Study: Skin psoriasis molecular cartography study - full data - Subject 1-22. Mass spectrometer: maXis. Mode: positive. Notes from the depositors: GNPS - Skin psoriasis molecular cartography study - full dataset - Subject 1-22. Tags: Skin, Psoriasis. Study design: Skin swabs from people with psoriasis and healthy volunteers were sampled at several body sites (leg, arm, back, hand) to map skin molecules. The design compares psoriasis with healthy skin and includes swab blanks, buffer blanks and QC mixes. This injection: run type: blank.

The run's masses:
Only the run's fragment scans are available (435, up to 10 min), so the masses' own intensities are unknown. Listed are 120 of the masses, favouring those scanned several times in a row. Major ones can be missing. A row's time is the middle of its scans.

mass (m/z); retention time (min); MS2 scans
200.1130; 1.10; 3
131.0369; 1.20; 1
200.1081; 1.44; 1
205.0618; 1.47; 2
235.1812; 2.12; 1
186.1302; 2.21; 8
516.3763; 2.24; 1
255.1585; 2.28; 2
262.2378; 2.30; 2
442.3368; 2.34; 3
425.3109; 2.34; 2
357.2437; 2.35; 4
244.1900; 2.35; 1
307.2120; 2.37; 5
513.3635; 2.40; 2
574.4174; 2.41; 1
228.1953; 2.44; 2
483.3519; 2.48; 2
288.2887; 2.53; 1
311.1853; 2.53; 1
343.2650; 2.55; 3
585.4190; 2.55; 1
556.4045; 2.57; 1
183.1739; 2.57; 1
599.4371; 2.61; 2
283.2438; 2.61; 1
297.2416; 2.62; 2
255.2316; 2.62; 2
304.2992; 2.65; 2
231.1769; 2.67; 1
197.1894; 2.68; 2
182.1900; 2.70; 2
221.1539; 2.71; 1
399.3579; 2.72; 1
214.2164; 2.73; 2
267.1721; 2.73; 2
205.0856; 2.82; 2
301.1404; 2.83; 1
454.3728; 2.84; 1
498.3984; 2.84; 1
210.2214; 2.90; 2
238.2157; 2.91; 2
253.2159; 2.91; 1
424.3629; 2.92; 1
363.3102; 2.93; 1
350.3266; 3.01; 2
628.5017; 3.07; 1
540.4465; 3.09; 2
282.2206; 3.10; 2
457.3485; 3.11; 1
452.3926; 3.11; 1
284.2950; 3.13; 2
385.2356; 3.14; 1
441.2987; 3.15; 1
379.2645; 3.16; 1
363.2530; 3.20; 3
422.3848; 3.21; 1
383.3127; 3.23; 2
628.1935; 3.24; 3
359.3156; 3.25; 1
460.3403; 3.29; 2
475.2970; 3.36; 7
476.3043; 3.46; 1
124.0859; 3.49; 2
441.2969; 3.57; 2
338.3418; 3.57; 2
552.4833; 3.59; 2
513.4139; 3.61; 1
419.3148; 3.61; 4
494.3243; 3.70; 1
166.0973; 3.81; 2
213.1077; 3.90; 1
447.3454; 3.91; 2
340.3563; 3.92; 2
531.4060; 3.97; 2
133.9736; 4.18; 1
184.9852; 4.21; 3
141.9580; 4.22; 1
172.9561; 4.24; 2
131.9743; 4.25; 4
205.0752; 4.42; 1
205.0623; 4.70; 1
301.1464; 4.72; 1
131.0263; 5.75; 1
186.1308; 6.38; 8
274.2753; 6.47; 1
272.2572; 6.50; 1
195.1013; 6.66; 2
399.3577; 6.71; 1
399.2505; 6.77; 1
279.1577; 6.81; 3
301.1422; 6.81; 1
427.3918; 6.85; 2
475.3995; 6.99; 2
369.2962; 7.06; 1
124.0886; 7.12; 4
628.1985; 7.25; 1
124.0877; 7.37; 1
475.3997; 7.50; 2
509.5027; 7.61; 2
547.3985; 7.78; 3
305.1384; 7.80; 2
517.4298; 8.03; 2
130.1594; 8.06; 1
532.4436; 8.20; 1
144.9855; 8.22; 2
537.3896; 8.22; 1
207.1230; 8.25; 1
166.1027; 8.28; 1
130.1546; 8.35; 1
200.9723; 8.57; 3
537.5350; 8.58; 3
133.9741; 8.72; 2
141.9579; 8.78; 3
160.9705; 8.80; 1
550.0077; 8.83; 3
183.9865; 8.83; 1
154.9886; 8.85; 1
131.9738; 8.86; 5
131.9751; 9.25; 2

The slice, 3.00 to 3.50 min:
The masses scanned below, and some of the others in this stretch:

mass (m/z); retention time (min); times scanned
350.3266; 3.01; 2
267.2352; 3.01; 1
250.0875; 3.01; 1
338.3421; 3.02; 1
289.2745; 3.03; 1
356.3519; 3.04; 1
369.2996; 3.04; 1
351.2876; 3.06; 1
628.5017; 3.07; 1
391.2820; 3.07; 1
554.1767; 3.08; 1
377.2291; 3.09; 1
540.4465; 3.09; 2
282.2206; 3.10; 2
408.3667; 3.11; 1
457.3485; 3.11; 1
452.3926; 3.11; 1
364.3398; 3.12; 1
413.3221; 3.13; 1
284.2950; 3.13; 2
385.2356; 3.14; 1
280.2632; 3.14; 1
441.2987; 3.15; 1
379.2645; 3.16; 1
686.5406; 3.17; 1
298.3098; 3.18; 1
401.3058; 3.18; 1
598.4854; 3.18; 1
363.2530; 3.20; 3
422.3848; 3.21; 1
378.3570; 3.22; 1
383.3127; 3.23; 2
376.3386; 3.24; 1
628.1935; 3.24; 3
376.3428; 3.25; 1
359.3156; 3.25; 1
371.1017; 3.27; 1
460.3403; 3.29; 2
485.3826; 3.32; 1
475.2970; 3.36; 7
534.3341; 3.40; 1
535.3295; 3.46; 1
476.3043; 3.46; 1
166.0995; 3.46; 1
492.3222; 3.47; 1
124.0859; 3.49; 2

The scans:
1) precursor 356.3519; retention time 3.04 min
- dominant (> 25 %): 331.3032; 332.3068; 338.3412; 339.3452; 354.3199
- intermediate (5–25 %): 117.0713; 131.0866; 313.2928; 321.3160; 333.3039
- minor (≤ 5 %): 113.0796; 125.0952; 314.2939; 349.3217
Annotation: Ion C22H46NO2+, likely [M+H]+ of C22H45NO2; structure open. Much of the strong signal is not assigned to this ion.

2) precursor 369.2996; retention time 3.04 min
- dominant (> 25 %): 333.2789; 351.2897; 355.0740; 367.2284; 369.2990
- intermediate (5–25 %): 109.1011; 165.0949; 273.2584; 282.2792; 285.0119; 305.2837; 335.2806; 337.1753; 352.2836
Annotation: Ion formula C22H41O4+; adduct and structure open.

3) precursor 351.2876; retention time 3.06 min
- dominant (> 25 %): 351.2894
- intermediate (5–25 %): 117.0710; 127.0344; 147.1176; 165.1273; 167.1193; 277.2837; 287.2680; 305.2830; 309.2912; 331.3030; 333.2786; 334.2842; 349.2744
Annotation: Ion formula probably C22H39O3+.

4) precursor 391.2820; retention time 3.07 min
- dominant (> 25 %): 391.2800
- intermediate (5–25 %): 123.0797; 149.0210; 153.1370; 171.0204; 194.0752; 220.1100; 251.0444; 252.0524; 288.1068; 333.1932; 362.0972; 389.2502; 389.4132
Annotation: Ion formula C22H40NaO4+; adduct and structure open. This ion alone may not settle the call.

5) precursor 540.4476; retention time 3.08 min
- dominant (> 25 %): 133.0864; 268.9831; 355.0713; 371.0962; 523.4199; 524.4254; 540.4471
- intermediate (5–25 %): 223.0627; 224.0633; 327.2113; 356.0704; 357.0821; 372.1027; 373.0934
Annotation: Neutral losses: NH3 to 523.4199. Small ions: 133.0864 C6H13O3+. Commonly read as 133.0864 (polyethylene glycol unit), though other structures fit.

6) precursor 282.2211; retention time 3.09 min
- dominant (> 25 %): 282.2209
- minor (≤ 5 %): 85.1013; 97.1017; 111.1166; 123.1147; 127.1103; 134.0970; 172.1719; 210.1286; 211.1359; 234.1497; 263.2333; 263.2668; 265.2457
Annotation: Ion formula probably C20H28N+.

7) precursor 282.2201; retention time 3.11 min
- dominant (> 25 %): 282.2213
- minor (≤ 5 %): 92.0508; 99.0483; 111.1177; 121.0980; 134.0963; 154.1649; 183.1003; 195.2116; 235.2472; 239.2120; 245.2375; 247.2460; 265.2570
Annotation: Ion formula probably C20H28N+. A better scan would help confirm this.

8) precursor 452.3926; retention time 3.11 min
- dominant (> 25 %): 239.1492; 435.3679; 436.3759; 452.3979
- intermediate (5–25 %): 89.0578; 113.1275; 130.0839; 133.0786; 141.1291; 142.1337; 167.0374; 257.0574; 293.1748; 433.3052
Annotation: Neutral losses: NH3 to 435.3679.

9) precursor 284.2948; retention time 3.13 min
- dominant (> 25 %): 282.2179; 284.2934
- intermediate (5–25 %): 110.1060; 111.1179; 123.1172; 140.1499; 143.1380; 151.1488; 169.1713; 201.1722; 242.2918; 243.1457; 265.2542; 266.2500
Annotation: Ion formula probably C18H38NO+.

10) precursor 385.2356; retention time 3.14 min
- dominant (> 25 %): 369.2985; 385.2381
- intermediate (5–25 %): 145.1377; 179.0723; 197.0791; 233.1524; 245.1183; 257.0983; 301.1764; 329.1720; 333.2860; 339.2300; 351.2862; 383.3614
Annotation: Neutral losses: CH2O2 to 339.2300, C4H8 to 329.1720.

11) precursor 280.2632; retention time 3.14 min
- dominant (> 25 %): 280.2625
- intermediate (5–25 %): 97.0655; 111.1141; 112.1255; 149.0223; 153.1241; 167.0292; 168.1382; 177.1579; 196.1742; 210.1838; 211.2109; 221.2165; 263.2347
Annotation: Ion formula probably C18H34NO+.

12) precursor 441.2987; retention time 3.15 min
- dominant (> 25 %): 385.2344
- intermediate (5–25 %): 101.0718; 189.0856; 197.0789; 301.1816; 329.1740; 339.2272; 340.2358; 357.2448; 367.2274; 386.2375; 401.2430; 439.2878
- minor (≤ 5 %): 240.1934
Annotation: Neutral losses: C4H8 to 385.2344. Small ions: 101.0718 C4H9N2O+.

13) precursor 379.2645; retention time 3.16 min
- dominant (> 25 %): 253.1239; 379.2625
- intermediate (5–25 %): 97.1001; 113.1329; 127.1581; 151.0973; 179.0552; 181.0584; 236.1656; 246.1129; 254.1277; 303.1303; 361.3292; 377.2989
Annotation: Small ions: 113.1329 C8H17+, 97.1001 C7H13+.

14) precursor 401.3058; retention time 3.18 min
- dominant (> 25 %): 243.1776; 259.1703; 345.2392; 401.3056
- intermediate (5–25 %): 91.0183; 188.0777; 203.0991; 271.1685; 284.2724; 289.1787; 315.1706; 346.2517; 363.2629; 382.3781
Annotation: Ion formula probably C26H41O3+.

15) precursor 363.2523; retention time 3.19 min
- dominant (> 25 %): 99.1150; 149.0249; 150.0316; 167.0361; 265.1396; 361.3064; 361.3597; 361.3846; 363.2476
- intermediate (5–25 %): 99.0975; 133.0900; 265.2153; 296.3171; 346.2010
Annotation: Ion formula probably C22H35O4+. Much of the strong signal is not assigned to this ion.

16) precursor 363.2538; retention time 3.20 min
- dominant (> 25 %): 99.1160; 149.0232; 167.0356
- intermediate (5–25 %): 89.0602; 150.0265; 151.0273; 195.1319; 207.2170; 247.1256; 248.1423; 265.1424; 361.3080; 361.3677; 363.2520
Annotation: Ion formula probably C22H35O4+. A better scan would help confirm this. Confidence 0.79.
Peak assignments: m/z 99.1160 C7H15+; m/z 149.0232 C8H5O3+; m/z 248.1423 C15H20O3+•; m/z 265.1424 C15H21O4+; m/z 363.2520 C22H35O4+ precursor

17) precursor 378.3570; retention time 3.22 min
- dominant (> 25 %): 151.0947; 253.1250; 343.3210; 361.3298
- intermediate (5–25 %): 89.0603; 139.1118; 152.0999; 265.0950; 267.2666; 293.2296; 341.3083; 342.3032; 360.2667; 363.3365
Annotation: Neutral losses: NH3 to 361.3298, H2O + NH3 to 343.3210. Small ions: 89.0603 C4H9O2+.

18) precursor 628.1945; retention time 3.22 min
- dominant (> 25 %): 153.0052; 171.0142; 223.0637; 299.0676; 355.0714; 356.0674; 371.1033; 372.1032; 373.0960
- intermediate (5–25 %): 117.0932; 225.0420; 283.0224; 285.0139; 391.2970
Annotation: Likely siloxane background ion. A better scan would help confirm this. Confidence 0.93.

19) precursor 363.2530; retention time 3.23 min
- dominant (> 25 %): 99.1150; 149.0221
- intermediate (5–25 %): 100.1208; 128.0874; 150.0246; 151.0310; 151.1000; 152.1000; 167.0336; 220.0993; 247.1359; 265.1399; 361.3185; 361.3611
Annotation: Ion formula probably C22H35O4+. A better scan would help confirm this. Much of the strong signal is not assigned to this ion.

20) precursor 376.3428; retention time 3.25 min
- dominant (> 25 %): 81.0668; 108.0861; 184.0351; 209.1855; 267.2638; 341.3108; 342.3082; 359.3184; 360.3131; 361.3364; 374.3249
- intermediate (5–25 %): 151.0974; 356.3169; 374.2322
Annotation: Ion formula probably C21H46NO4+. Much of the strong signal is not assigned to this ion.

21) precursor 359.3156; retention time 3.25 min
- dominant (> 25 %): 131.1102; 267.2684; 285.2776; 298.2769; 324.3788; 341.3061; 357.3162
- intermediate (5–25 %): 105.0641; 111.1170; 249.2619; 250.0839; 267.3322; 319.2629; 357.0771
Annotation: Ion C21H43O4+, likely [M+H]+ of C21H42O4; structure open.

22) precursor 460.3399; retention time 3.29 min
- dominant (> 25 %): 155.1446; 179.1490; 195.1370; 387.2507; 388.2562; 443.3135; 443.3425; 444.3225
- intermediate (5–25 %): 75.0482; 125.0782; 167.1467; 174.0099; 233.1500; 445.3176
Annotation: Neutral losses: NH3 to 443.3135.

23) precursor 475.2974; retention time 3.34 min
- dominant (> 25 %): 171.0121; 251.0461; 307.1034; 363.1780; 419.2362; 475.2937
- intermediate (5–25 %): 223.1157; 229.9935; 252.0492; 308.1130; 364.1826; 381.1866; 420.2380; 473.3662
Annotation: Ion formula probably C28H44O4P+.

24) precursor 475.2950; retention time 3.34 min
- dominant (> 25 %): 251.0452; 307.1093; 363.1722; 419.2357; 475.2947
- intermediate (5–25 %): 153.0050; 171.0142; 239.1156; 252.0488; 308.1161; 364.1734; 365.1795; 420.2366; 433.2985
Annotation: Ion C28H44O4P+, likely [M+H]+ of C28H43O4P; structure open. Confidence 0.92.
Peak assignments: m/z 251.0452 C12H12O4P+; m/z 307.1093 C16H20O4P+; m/z 363.1722 C20H28O4P+; m/z 419.2357 C24H36O4P+; m/z 475.2947 C28H44O4P+ precursor
Structure candidates for C28H43O4P [M+H]+, most likely first: bis(2,4-ditert-butylphenyl) hydrogen phosphate, CC(C)(C)c1ccc(OP(=O)(O)Oc2ccc(C(C)(C)C)cc2C(C)(C)C)c(C(C)(C)C)c1: 0.34; bis(3,5-ditert-butylphenyl) hydrogen phosphate, CC(C)(C)c1cc(OP(=O)(O)Oc2cc(C(C)(C)C)cc(C(C)(C)C)c2)cc(C(C)(C)C)c1: 0.04; other: 0.62

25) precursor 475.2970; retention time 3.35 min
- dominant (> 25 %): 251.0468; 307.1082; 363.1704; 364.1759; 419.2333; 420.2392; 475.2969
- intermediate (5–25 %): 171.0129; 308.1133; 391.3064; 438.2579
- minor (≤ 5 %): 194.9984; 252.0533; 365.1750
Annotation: Ion C28H44O4P+, likely [M+H]+ of C28H43O4P; structure open. Confidence 0.87.
Peak assignments: m/z 251.0468 C12H12O4P+; m/z 307.1082 C16H20O4P+; m/z 363.1704 C20H28O4P+; m/z 419.2333 C24H36O4P+; m/z 475.2969 C28H44O4P+ precursor

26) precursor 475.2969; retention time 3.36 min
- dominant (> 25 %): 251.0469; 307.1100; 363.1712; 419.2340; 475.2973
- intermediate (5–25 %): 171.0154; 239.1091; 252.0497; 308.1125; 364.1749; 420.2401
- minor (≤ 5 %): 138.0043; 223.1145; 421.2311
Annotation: Ion C28H44O4P+, likely [M+H]+ of C28H43O4P; structure open. Confidence 0.89.
Peak assignments: m/z 307.1100 C16H20O4P+; m/z 363.1712 C20H28O4P+; m/z 419.2340 C24H36O4P+; m/z 475.2973 C28H44O4P+ precursor

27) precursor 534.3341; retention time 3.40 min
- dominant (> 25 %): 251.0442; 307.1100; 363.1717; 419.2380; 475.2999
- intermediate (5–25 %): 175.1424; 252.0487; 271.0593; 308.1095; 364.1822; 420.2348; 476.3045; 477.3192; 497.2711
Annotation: Ion formula C30H49NO5P+; adduct and structure open. Confidence 0.94.
Peak assignments: m/z 307.1100 C16H20O4P+; m/z 363.1717 C20H28O4P+; m/z 364.1822 C20H29O4P+•; m/z 475.2999 C28H44O4P+

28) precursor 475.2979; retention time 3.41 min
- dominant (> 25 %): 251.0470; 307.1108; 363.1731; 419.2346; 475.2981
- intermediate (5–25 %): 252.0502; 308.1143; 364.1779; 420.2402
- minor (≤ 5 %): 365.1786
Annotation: Ion C28H44O4P+, likely [M+H]+ of C28H43O4P; structure open. Confidence 0.89.
Peak assignments: m/z 307.1108 C16H20O4P+; m/z 363.1731 C20H28O4P+; m/z 419.2346 C24H36O4P+; m/z 475.2981 C28H44O4P+ precursor

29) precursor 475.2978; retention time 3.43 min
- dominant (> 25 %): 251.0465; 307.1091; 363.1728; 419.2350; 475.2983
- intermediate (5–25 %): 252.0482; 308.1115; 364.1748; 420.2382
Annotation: Ion C28H44O4P+, likely [M+H]+ of C28H43O4P; structure open. Confidence 0.89.
Peak assignments: m/z 251.0465 C12H12O4P+; m/z 307.1091 C16H20O4P+; m/z 363.1728 C20H28O4P+; m/z 419.2350 C24H36O4P+; m/z 475.2983 C28H44O4P+ precursor

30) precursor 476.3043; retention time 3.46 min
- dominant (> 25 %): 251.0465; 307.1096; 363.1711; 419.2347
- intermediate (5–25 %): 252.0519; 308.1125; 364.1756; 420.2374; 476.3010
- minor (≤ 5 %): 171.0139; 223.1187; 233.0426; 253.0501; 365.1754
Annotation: Formula candidates: C24H46NO6S+ 0.24.

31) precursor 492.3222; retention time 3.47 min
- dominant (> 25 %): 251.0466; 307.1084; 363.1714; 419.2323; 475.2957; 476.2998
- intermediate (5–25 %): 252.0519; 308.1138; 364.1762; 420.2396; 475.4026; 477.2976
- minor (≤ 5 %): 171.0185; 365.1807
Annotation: Tentatively bis(2,4-ditert-butylphenyl) hydrogen phosphate, CC(C)(C)c1ccc(OP(=O)(O)Oc2ccc(C(C)(C)C)cc2C(C)(C)C)c(C(C)(C)C)c1 or a related isomer (C28H43O4P, [M+NH4]+). Confidence 0.51.
Peak assignments: m/z 251.0466 C12H12O4P+; m/z 307.1084 C16H20O4P+; m/z 363.1714 C20H28O4P+; m/z 419.2323 C24H36O4P+; m/z 420.2396 C24H37O4P+•; m/z 475.2957 C28H44O4P+
Structure candidates for C28H43O4P [M+NH4]+, most likely first: bis(2,4-ditert-butylphenyl) hydrogen phosphate, CC(C)(C)c1ccc(OP(=O)(O)Oc2ccc(C(C)(C)C)cc2C(C)(C)C)c(C(C)(C)C)c1: 0.36; bis(2,6-ditert-butylphenyl) hydrogen phosphate, CC(C)(C)c1cccc(C(C)(C)C)c1OP(=O)(O)Oc1c(C(C)(C)C)cccc1C(C)(C)C: 0.04; bis(3,5-ditert-butylphenyl) hydrogen phosphate, CC(C)(C)c1cc(OP(=O)(O)Oc2cc(C(C)(C)C)cc(C(C)(C)C)c2)cc(C(C)(C)C)c1: 0.03; other: 0.57

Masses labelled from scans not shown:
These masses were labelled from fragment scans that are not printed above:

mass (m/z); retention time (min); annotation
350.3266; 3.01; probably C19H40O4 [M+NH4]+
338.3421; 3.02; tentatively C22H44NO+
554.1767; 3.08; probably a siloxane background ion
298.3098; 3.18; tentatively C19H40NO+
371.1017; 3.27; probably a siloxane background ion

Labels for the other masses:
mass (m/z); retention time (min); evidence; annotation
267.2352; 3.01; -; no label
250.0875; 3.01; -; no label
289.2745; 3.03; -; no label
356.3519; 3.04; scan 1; probably C22H45NO2 [M+H]+ (the spectrum may be mixed)
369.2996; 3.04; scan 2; probably C22H41O4+
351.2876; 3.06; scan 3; tentatively C22H39O3+
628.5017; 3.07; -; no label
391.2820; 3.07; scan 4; probably C22H40NaO4+
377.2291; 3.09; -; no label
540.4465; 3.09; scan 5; no label
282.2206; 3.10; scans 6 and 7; tentatively C20H28N+
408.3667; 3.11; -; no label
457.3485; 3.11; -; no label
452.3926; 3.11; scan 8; no label
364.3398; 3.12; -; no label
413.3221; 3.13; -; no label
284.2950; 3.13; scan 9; tentatively C18H38NO+
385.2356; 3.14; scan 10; no label
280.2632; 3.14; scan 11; tentatively C18H34NO+
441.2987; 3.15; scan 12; no label
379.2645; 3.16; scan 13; no label
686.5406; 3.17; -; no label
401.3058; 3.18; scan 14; tentatively C26H41O3+
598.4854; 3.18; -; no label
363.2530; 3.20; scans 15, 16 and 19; tentatively C22H35O4+ (the spectrum may be mixed)
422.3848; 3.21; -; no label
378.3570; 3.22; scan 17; no label
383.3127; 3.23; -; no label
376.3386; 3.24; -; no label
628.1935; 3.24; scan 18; probably a siloxane background ion
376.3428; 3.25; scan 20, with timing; probably [M+NH4]+ of the molecule that gives 359.3156 (C21H42O4)
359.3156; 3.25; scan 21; probably C21H42O4 [M+H]+
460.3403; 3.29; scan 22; no label
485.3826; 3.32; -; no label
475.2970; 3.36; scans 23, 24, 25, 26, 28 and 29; probably C28H43O4P [M+H]+
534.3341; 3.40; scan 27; C30H49NO5P+
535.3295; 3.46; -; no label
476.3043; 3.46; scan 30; no label
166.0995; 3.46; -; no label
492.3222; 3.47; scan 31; tentatively bis(2,4-ditert-butylphenyl) hydrogen phosphate or an isomer, C28H43O4P [M+NH4]+, usually a lab contaminant
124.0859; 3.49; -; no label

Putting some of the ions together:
- At 3.25 min, 2 masses probably come from one molecule, C21H42O4: 359.3156 [M+H]+ and 376.3428 [M+NH4]+.